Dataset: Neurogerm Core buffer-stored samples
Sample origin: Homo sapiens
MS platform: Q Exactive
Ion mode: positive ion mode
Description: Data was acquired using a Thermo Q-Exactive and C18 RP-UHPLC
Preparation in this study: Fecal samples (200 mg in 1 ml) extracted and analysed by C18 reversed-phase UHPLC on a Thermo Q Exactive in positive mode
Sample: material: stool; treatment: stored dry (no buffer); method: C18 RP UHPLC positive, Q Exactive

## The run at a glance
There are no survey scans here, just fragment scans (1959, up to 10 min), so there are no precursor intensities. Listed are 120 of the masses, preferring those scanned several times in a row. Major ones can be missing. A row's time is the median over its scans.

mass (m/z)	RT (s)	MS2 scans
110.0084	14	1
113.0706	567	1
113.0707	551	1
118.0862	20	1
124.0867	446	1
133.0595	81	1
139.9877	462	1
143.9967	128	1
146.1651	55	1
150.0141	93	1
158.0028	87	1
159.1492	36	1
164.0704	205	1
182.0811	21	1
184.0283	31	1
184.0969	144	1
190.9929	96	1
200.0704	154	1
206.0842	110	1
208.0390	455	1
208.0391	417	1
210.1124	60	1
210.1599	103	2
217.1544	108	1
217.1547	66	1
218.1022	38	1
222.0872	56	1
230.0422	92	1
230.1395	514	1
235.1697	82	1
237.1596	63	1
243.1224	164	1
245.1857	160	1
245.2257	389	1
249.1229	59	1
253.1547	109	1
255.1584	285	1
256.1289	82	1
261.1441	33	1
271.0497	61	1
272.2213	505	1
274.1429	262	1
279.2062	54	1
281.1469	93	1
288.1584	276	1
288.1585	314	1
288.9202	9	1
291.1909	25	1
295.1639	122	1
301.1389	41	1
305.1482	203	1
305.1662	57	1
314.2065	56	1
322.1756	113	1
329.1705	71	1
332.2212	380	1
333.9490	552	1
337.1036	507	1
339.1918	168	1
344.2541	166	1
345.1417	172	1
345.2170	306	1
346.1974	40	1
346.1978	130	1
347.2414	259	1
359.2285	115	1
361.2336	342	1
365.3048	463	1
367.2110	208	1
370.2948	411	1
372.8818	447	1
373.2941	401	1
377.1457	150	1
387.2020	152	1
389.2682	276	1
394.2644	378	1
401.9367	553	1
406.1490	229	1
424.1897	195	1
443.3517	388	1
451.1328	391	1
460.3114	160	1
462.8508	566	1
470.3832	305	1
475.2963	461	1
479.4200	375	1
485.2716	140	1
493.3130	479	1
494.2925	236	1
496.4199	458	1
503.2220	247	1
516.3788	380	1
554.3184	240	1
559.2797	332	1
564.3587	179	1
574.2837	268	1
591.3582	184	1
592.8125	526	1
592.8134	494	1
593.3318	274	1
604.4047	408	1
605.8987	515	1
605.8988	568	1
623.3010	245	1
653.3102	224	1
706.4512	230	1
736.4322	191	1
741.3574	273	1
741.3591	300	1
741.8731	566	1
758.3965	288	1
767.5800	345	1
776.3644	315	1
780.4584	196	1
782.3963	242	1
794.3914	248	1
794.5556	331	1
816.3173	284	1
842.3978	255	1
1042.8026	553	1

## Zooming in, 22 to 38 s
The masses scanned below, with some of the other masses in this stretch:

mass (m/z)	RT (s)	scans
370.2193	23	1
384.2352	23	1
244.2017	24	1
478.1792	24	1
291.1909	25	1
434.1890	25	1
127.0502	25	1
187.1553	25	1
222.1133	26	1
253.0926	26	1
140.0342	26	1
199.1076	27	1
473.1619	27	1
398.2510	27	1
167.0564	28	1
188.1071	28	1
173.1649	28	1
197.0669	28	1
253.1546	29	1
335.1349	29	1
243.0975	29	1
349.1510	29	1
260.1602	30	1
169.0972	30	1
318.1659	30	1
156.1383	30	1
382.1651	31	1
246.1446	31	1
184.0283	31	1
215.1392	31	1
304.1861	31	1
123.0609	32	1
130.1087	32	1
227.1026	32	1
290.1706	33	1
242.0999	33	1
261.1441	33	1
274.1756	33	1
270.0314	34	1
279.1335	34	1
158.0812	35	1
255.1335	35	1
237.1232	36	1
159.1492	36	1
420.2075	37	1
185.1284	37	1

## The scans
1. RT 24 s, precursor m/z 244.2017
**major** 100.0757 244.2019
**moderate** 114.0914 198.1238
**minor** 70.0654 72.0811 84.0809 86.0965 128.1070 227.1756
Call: Likely formula C12H25N3O2 ([M+H]+, ion C12H26N3O2+). Confidence 0.97.
Chance of each structure for C12H25N3O2 [M+H]+:
- CCC(=O)NCCCCNCCCNC(C)=O (in silico) 17%
- CCC(=O)NCCCNCCCCNC(C)=O (in silico) 4%
- something else 79%
Peak formulas, by exact mass:
- 244.2019 = C12H26N3O2+ (precursor)
- 227.1756 = C12H23N2O2+
- 128.1070 = C7H14NO+
- 114.0914 = C6H12NO+
- 100.0757 = C5H10NO+
- 86.0965 = C5H12N+
- 84.0809 = C5H10N+
- 72.0811 = C4H10N+
- 70.0654 = C4H8N+

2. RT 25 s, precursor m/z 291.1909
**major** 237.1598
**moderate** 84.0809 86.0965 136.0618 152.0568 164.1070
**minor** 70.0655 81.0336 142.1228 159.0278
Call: Best ion formula, uncertain: C13H27N2O5+. Another ion of the same compound would help confirm this. Confidence 0.53.
Peak formulas, by exact mass:
- 237.1598 = C13H21N2O2+
- 164.1070 = C10H14NO+
- 159.0278 = C6H7O5+
- 142.1228 = C8H16NO+
- 86.0965 = C5H12N+
- 84.0809 = C5H10N+
- 81.0336 = C5H5O+
- 70.0655 = C4H8N+

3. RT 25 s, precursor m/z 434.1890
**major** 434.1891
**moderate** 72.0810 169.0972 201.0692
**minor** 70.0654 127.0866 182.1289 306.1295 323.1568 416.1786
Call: Likely formula C17H31N5O4S2 ([M+H]+, ion C17H32N5O4S2+). Confidence 0.87.
Peak formulas, by exact mass:
- 434.1891 = C17H32N5O4S2+ (precursor)
- 416.1786 = C17H30N5O3S2+
- 323.1568 = C12H27N4O2S2+
- 306.1295 = C12H24N3O2S2+
- 182.1289 = C9H16N3O+
- 169.0972 = C8H13N2O2+
- 127.0866 = C6H11N2O+
- 72.0810 = C4H10N+
- 70.0654 = C4H8N+

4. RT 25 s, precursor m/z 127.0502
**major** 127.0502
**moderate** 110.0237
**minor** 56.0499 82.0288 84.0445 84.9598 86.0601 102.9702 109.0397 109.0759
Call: [M+H]+ of C5H6N2O2, probably Thymine, Cc1cnc(O)nc1O. Confidence 0.86.
Chance of each structure for C5H6N2O2 [M+H]+:
- Thymine, Cc1cnc(O)nc1O 86%
- something else 14%
Peak formulas, by exact mass:
- 127.0502 = C5H7N2O2+ (precursor)
- 110.0237 = C5H4NO2+
- 109.0397 = C5H5N2O+
- 84.0445 = C4H6NO+
- 82.0288 = C4H4NO+
- 56.0499 = C3H6N+

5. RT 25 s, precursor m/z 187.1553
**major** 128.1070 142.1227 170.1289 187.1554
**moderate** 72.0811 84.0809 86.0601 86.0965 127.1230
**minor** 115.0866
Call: Likely formula C8H18N4O ([M+H]+, ion C8H19N4O+). Confidence 0.94. Class: Carboxylic acids and derivatives.
Chance of each structure for C8H18N4O [M+H]+:
- C3:0 Agmatine, CCC(=O)NCCCCNC(=N)N 36%
- CC(=O)CNCCCCNC(=N)N 12%
- CCC(=O)NC(=N)NCCCCN (in silico) 4%
- something else 48%
Peak formulas, by exact mass:
- 187.1554 = C8H19N4O+ (precursor)
- 170.1289 = C8H16N3O+
- 128.1070 = C7H14NO+
- 127.1230 = C7H15N2+
- 115.0866 = C5H11N2O+
- 86.0965 = C5H12N+
- 86.0601 = C4H8NO+
- 84.0809 = C5H10N+
- 72.0811 = C4H10N+

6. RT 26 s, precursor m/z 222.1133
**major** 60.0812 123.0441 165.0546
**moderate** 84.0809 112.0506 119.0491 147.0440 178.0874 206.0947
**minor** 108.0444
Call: Best ion formula, uncertain: C12H16NO3+. This scan alone may not settle the call. Confidence 0.66.
Peak formulas, by exact mass:
- 165.0546 = C9H9O3+
- 147.0440 = C9H7O2+
- 123.0441 = C7H7O2+
- 119.0491 = C8H7O+
- 108.0444 = C6H6NO+
- 84.0809 = C5H10N+
- 60.0812 = C3H10N+

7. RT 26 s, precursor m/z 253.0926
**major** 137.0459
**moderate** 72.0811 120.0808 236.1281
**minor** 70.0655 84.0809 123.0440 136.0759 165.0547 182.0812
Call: [M+H]+ of C10H12N4O4, probably Deoxyinosine, O=c1[nH]cnc2c1ncn2C1CC(O)C(CO)O1. Confidence 0.72. Class: Purine nucleosides.
Chance of each structure for C10H12N4O4 [M+H]+:
- Deoxyinosine, O=c1[nH]cnc2c1ncn2C1CC(O)C(CO)O1 72%
- something else 28%
Peak formulas, by exact mass:
- 182.0812 = C9H12NO3+
- 137.0459 = C5H5N4O+ from *n1cnc2c(=O)[nH]cnc21
- 136.0759 = C8H10NO+
- 123.0440 = C7H7O2+
- 120.0808 = C8H10N+
- 84.0809 = C5H10N+
- 72.0811 = C4H10N+
- 70.0655 = C4H8N+

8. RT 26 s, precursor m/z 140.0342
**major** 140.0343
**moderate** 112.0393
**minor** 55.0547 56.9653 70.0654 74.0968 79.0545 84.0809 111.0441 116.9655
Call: Likely formula C6H5NO3 ([M+H]+, ion C6H6NO3+). Confidence 0.84.
Peak formulas, by exact mass:
- 140.0343 = C6H6NO3+ (precursor)
- 112.0393 = C5H6NO2+

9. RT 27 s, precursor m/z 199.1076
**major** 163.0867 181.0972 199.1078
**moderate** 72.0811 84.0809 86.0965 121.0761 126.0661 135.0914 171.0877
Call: Likely formula C9H14N2O3 ([M+H]+, ion C9H15N2O3+). Confidence 0.87.
Chance of each structure for C9H14N2O3 [M+H]+:
- 2-Methyl-3-(2',3',4'-trihydroxybutyl)pyrazine, Cc1nccnc1CC(O)C(O)CO 8%
- 4-(6-methylpyrazin-2-yl)butane-1,2,3-triol, Cc1cncc(CC(O)C(O)CO)n1 4%
- something else 88%
Peak formulas, by exact mass:
- 199.1078 = C9H15N2O3+ (precursor)
- 181.0972 = C9H13N2O2+
- 163.0867 = C9H11N2O+
- 135.0914 = C8H11N2+
- 121.0761 = C7H9N2+
- 86.0965 = C5H12N+
- 84.0809 = C5H10N+
- 72.0811 = C4H10N+

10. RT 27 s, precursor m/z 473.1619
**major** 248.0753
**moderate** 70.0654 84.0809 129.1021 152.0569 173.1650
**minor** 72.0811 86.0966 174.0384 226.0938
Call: Tentative formulas, best first: C17H25N6O10+, score 0.33. By mass alone: 173.1650 C9H21N2O+, 129.1021 C6H13N2O+, 86.0966 C5H12N+, 84.0809 C5H10N+, 72.0811 C4H10N+, 70.0654 C4H8N+.

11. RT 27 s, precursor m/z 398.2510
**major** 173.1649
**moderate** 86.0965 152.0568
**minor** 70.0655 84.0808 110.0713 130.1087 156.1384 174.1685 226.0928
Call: By mass alone: 173.1649 C9H21N2O+, 156.1384 C9H18NO+, 110.0713 C5H8N3+, 86.0965 C5H12N+.

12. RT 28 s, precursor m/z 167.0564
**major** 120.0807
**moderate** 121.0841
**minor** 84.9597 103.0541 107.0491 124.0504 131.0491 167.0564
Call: Best ion formula, uncertain: C6H7N4O2+. The call may need more than this one scan. Some main peaks are unassigned, so the spectrum may be mixed.

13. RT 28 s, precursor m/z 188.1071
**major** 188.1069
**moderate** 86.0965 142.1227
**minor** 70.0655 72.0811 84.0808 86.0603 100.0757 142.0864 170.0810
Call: By mass alone: 70.0655 C4H8N+.

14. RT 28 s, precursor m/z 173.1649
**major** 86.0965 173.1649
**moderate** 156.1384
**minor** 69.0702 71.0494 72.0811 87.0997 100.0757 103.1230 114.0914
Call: The ion is C9H21N2O+. Confidence 1.00. Class: Carboximidic acids and derivatives.
Peak formulas, by exact mass:
- 173.1649 = C9H21N2O+ (precursor)
- 156.1384 = C9H18NO+
- 103.1230 = C5H15N2+
- 100.0757 = C5H10NO+
- 86.0965 = C5H12N+
- 71.0494 = C4H7O+

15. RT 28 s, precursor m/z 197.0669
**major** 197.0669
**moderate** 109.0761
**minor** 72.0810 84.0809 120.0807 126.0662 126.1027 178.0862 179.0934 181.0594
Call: Best ion formula, uncertain: C7H9N4O3+.

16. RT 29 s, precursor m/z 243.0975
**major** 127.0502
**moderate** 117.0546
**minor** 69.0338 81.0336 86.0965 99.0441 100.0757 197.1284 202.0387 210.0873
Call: C10H14N2O5, [M+H]+: Thymidine or an isomer (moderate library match). Cc1cn(C2CC(O)C(CO)O2)c(=O)[nH]c1=O. (Nucleosides, nucleotides, and analogues > Pyrimidine nucleosides).
Peak formulas, by exact mass:
- 127.0502 = C5H7N2O2+
- 117.0546 = C5H9O3+
- 99.0441 = C5H7O2+
- 81.0336 = C5H5O+
- 69.0338 = C4H5O+

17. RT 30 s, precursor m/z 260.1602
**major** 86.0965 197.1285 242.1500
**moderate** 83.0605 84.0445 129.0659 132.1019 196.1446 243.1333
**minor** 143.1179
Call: Likely formula C11H21N3O4 ([M+H]+, ion C11H22N3O4+). Confidence 0.99. Class: Carboxylic acids and derivatives.
Chance of each structure for C11H21N3O4 [M+H]+:
- Gln-Ile, CCC(C)C(NC(=O)C(N)CCC(N)=O)C(=O)O 10%
- Gln-Leu, CC(C)CC(NC(=O)C(N)CCC(N)=O)C(=O)O 6%
- something else 84%
Peak formulas, by exact mass:
- 243.1333 = C11H19N2O4+
- 242.1500 = C11H20N3O3+
- 197.1285 = C10H17N2O2+
- 196.1446 = C10H18N3O+
- 143.1179 = C7H15N2O+
- 132.1019 = C6H14NO2+
- 129.0659 = C5H9N2O2+
- 86.0965 = C5H12N+
- 84.0445 = C4H6NO+
- 83.0605 = C4H7N2+

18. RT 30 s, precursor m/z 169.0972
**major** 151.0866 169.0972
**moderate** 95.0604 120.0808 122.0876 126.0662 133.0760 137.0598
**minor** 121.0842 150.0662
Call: Likely formula C8H12N2O2 ([M+H]+, ion C8H13N2O2+). Confidence 0.78.
Peak formulas, by exact mass:
- 169.0972 = C8H13N2O2+ (precursor)
- 151.0866 = C8H11N2O+
- 133.0760 = C8H9N2+
- 95.0604 = C5H7N2+

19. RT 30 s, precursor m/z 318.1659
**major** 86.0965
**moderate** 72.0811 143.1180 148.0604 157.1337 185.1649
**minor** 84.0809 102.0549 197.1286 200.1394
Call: Likely formula C13H23N3O6 ([M+H]+, ion C13H24N3O6+). Confidence 0.99.
Peak formulas, by exact mass:
- 200.1394 = C9H18N3O2+
- 197.1286 = C10H17N2O2+
- 185.1649 = C10H21N2O+
- 157.1337 = C8H17N2O+
- 148.0604 = C5H10NO4+
- 143.1180 = C7H15N2O+
- 102.0549 = C4H8NO2+
- 86.0965 = C5H12N+
- 84.0809 = C5H10N+
- 72.0811 = C4H10N+

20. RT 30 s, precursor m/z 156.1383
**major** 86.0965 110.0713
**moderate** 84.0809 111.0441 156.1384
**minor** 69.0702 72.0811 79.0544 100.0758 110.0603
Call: The ion is C9H18NO+. Confidence 0.99.
Chance of each structure:
- N-pent-4-enylbutanamide, C=CCCCNC(=O)CCC as [M+H]+ 30%
- N-(4-hydroxypentyl)butanamide, CCCC(=O)NCCCC(C)O as [M+H-H2O]+ 8%
- something else 62%
Peak formulas, by exact mass:
- 156.1384 = C9H18NO+ (precursor)
- 100.0758 = C5H10NO+
- 86.0965 = C5H12N+
- 84.0809 = C5H10N+
- 79.0544 = C6H7+
- 72.0811 = C4H10N+
- 69.0702 = C5H9+

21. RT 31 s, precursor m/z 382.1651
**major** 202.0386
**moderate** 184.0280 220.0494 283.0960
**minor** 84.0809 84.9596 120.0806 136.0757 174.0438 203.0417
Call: By mass alone: 136.0757 C8H10NO+, 84.0809 C5H10N+.

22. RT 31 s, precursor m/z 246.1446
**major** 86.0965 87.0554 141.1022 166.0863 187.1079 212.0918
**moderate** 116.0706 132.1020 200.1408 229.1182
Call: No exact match. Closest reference: aspartylleucine, CC(C)CC(NC(=O)C(N)CC(=O)O)C(=O)O ([M+H]+ 247.1288), shifted by -0.9840 (+HN -O). Ion C10H20N3O4+, neutral C10H19N3O4. The scaffold is a hypothesis.
Peak formulas, by exact mass:
- 229.1182 = C10H17N2O4+
- 187.1079 = C8H15N2O3+
- 166.0863 = C9H12NO2+
- 141.1022 = C7H13N2O+
- 132.1020 = C6H14NO2+
- 116.0706 = C5H10NO2+
- 87.0554 = C3H7N2O+
- 86.0965 = C5H12N+

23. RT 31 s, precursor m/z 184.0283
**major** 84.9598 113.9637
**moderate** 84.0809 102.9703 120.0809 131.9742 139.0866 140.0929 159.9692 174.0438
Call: Likely inorganic or metal-containing ion. Confidence 0.80.

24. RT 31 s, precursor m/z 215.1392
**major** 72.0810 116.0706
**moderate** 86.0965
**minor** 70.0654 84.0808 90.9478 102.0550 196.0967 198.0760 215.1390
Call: C10H18N2O3, [M+H]+: Valylproline or an isomer (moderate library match). CC(C)C(N)C(=O)N1CCCC1C(=O)O. Compound class: Organic acids and derivatives / Carboxylic acids and derivatives.
Peak formulas, by exact mass:
- 215.1390 = C10H19N2O3+ (precursor)
- 116.0706 = C5H10NO2+
- 86.0965 = C5H12N+
- 84.0808 = C5H10N+
- 72.0810 = C4H10N+
- 70.0654 = C4H8N+

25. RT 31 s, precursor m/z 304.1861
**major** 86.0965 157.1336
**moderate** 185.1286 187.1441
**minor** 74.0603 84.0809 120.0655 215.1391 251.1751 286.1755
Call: Likely formula C13H25N3O5 ([M+H]+, ion C13H26N3O5+). Confidence 0.98. Class: Polypeptides.
Chance of each structure for C13H25N3O5 [M+H]+:
- Ile-Ala-Thr, CCC(C)C(N)C(=O)NC(C)C(=O)NC(C(=O)O)C(C)O 24%
- Leu-Ala-Thr, CC(C)CC(N)C(=O)NC(C)C(=O)NC(C(=O)O)C(C)O 6%
- something else 70%
Peak formulas, by exact mass:
- 286.1755 = C13H24N3O4+
- 215.1391 = C10H19N2O3+
- 187.1441 = C9H19N2O2+
- 185.1286 = C9H17N2O2+
- 157.1336 = C8H17N2O+
- 120.0655 = C4H10NO3+
- 86.0965 = C5H12N+
- 84.0809 = C5H10N+
- 74.0603 = C3H8NO+

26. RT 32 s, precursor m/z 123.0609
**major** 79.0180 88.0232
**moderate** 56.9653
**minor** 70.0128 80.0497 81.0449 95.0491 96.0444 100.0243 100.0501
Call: Neutral losses: H2O + NH3 to 88.0232.

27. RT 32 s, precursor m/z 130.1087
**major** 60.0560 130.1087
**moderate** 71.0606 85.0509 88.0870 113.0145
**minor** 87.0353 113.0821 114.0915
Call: The ion is C4H12N5+. Confidence 1.00. Class: Organonitrogen compounds.
Peak formulas, by exact mass:
- 130.1087 = C4H12N5+ (precursor)
- 113.0821 = C4H9N4+
- 88.0870 = C3H10N3+
- 71.0606 = C3H7N2+

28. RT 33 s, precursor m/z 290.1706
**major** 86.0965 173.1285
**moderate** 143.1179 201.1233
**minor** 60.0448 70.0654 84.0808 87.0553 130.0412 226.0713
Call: Likely formula C12H23N3O5 ([M+H]+, ion C12H24N3O5+). Confidence 0.96. Class: Carboxylic acids and derivatives.
Chance of each structure for C12H23N3O5 [M+H]+:
- Leu-Ser-Ala, CC(C)CC(N)C(=O)NC(CO)C(=O)NC(C)C(=O)O 8%
- Ser-Leu-Ala, CC(C)CC(NC(=O)C(N)CO)C(=O)NC(C)C(=O)O 7%
- Gly-Leu-Thr, CC(C)CC(NC(=O)CN)C(=O)NC(C(=O)O)C(C)O 6%
- something else 79%
Peak formulas, by exact mass:
- 201.1233 = C9H17N2O3+
- 173.1285 = C8H17N2O2+
- 143.1179 = C7H15N2O+
- 130.0412 = C9H6O+•
- 87.0553 = C3H7N2O+
- 86.0965 = C5H12N+
- 84.0808 = C5H10N+
- 70.0654 = C4H8N+
- 60.0448 = C2H6NO+

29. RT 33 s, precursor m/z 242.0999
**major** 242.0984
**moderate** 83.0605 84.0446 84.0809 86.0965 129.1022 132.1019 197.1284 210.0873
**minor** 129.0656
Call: Likely formula C9H17NO5 ([M+Na]+, ion C9H17NNaO5+). Confidence 0.91.
Chance of each structure for C9H17NO5 [M+Na]+:
- pantothenic acid, CC(C)(CO)C(O)C(=O)NCCC(=O)O 17%
- something else 83%
Peak formulas, by exact mass:
- 242.0984 = C9H17NNaO5+ (precursor)
- 132.1019 = C6H14NO2+
- 86.0965 = C5H12N+
- 84.0809 = C5H10N+
- 84.0446 = C4H6NO+

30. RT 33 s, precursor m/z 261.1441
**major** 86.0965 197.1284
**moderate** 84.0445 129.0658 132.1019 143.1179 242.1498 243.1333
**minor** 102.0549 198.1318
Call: Likely formula C11H20N2O5 ([M+H]+, ion C11H21N2O5+). Confidence 0.98. Class: Carboxylic acids and derivatives.
Chance of each structure for C11H20N2O5 [M+H]+:
- glutamylisoleucine, CCC(C)C(NC(=O)C(N)CCC(=O)O)C(=O)O 43%
- Glu-Leu, CC(C)CC(NC(=O)C(N)CCC(=O)O)C(=O)O 3%
- gamma-Glu-Ile, CCC(C)C(NC(=O)CCC(N)C(=O)O)C(=O)O 3%
- something else 51%
Peak formulas, by exact mass:
- 243.1333 = C11H19N2O4+
- 197.1284 = C10H17N2O2+
- 143.1179 = C7H15N2O+
- 132.1019 = C6H14NO2+
- 129.0658 = C5H9N2O2+
- 102.0549 = C4H8NO2+
- 86.0965 = C5H12N+
- 84.0445 = C4H6NO+

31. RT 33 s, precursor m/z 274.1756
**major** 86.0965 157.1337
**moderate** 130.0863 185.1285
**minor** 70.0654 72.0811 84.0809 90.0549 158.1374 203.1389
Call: Likely formula C12H23N3O4 ([M+H]+, ion C12H24N3O4+). Confidence 0.98. Class: Polypeptides.
Chance of each structure for C12H23N3O4 [M+H]+:
- Ile-Ala-Ala, CCC(C)C(N)C(=O)NC(C)C(=O)NC(C)C(=O)O 15%
- Leu-Ala-Ala, CC(C)CC(N)C(=O)NC(C)C(=O)NC(C)C(=O)O 11%
- something else 74%
Peak formulas, by exact mass:
- 203.1389 = C9H19N2O3+
- 185.1285 = C9H17N2O2+
- 157.1337 = C8H17N2O+
- 130.0863 = C6H12NO2+
- 86.0965 = C5H12N+
- 84.0809 = C5H10N+
- 72.0811 = C4H10N+
- 70.0654 = C4H8N+

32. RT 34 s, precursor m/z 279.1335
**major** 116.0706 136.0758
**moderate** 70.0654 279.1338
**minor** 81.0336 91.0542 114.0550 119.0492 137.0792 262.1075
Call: [M+H]+ of tyrosyl-proline (C14H18N2O4); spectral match. C1CCN(C(=O)C(N)Cc2ccc(O)cc2)C1C(=O)O. (Carboxylic acids and derivatives).
Peak formulas, by exact mass:
- 279.1338 = C14H19N2O4+ (precursor)
- 262.1075 = C14H16NO4+
- 136.0758 = C8H10NO+ tyrosine immonium
- 119.0492 = C8H7O+
- 116.0706 = C5H10NO2+ from *N1CCCC1C(=O)O
- 114.0550 = C5H8NO2+ from *N1CCCC1C(=O)O
- 91.0542 = C7H7+ benzyl/tropylium
- 70.0654 = C4H8N+ pyrrolinium (proline/pyrrolidine immonium)

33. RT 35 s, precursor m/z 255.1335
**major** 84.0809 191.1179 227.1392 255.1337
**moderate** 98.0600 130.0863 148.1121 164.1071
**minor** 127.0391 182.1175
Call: The ion is C12H19N2O4+. Confidence 0.96. Class: Carboxylic acids and derivatives.
Peak formulas, by exact mass:
- 255.1337 = C12H19N2O4+ (precursor)
- 227.1392 = C11H19N2O3+
- 191.1179 = C11H15N2O+
- 182.1175 = C10H16NO2+
- 164.1071 = C10H14NO+
- 148.1121 = C10H14N+
- 130.0863 = C6H12NO2+
- 127.0391 = C6H7O3+
- 98.0600 = C5H8NO+
- 84.0809 = C5H10N+

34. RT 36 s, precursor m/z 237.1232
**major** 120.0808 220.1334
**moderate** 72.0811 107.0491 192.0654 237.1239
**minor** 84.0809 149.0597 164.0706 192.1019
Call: Likely formula C12H16N2O3 ([M+H]+, ion C12H17N2O3+). Confidence 0.93.
Peak formulas, by exact mass:
- 237.1239 = C12H17N2O3+ (precursor)
- 192.1019 = C11H14NO2+
- 192.0654 = C10H10NO3+
- 164.0706 = C9H10NO2+
- 149.0597 = C9H9O2+
- 120.0808 = C8H10N+
- 107.0491 = C7H7O+
- 84.0809 = C5H10N+
- 72.0811 = C4H10N+

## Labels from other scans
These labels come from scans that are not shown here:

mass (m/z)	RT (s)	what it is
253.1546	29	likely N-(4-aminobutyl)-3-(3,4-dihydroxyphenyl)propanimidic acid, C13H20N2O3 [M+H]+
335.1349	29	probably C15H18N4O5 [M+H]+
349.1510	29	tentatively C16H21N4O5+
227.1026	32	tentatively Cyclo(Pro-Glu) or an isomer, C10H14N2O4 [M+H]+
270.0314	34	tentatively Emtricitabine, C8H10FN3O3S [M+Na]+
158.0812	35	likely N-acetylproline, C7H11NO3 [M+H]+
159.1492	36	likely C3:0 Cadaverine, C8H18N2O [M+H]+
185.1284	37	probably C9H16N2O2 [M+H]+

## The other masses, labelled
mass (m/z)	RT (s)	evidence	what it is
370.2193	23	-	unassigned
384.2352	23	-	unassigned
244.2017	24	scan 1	probably C12H25N3O2 [M+H]+
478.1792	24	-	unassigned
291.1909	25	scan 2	tentatively C13H27N2O5+
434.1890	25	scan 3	probably C17H31N5O4S2 [M+H]+
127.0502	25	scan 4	likely Thymine, C5H6N2O2 [M+H]+
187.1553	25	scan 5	probably C8H18N4O [M+H]+
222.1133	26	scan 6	tentatively C12H16NO3+
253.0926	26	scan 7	likely Deoxyinosine, C10H12N4O4 [M+H]+
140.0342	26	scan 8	probably C6H5NO3 [M+H]+
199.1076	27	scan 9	probably C9H14N2O3 [M+H]+
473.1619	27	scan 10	unassigned
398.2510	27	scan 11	unassigned
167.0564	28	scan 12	tentatively C6H7N4O2+ (the spectrum may be mixed)
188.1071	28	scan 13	unassigned
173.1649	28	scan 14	C9H21N2O+
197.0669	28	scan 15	tentatively C7H9N4O3+
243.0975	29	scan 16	tentatively Thymidine or an isomer, C10H14N2O5 [M+H]+
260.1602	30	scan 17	probably C11H21N3O4 [M+H]+
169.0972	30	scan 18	probably C8H12N2O2 [M+H]+
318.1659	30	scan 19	probably C13H23N3O6 [M+H]+
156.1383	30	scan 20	C9H18NO+
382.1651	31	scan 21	unassigned
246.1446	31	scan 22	probably C10H19N3O4 [M+H]+
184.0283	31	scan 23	probably an inorganic or metal-containing ion
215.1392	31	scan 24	tentatively Valylproline or an isomer, C10H18N2O3 [M+H]+
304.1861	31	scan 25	probably C13H25N3O5 [M+H]+
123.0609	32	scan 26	unassigned
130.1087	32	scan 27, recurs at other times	C4H12N5+ (perhaps background, or a peak's tail)
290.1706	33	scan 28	probably C12H23N3O5 [M+H]+
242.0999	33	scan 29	probably C9H17NO5 [M+Na]+
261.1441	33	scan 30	probably C11H20N2O5 [M+H]+
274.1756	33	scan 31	probably C12H23N3O4 [M+H]+
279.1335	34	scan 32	putatively tyrosyl-proline, C14H18N2O4 [M+H]+
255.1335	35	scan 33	C12H19N2O4+
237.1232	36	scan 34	probably C12H16N2O3 [M+H]+
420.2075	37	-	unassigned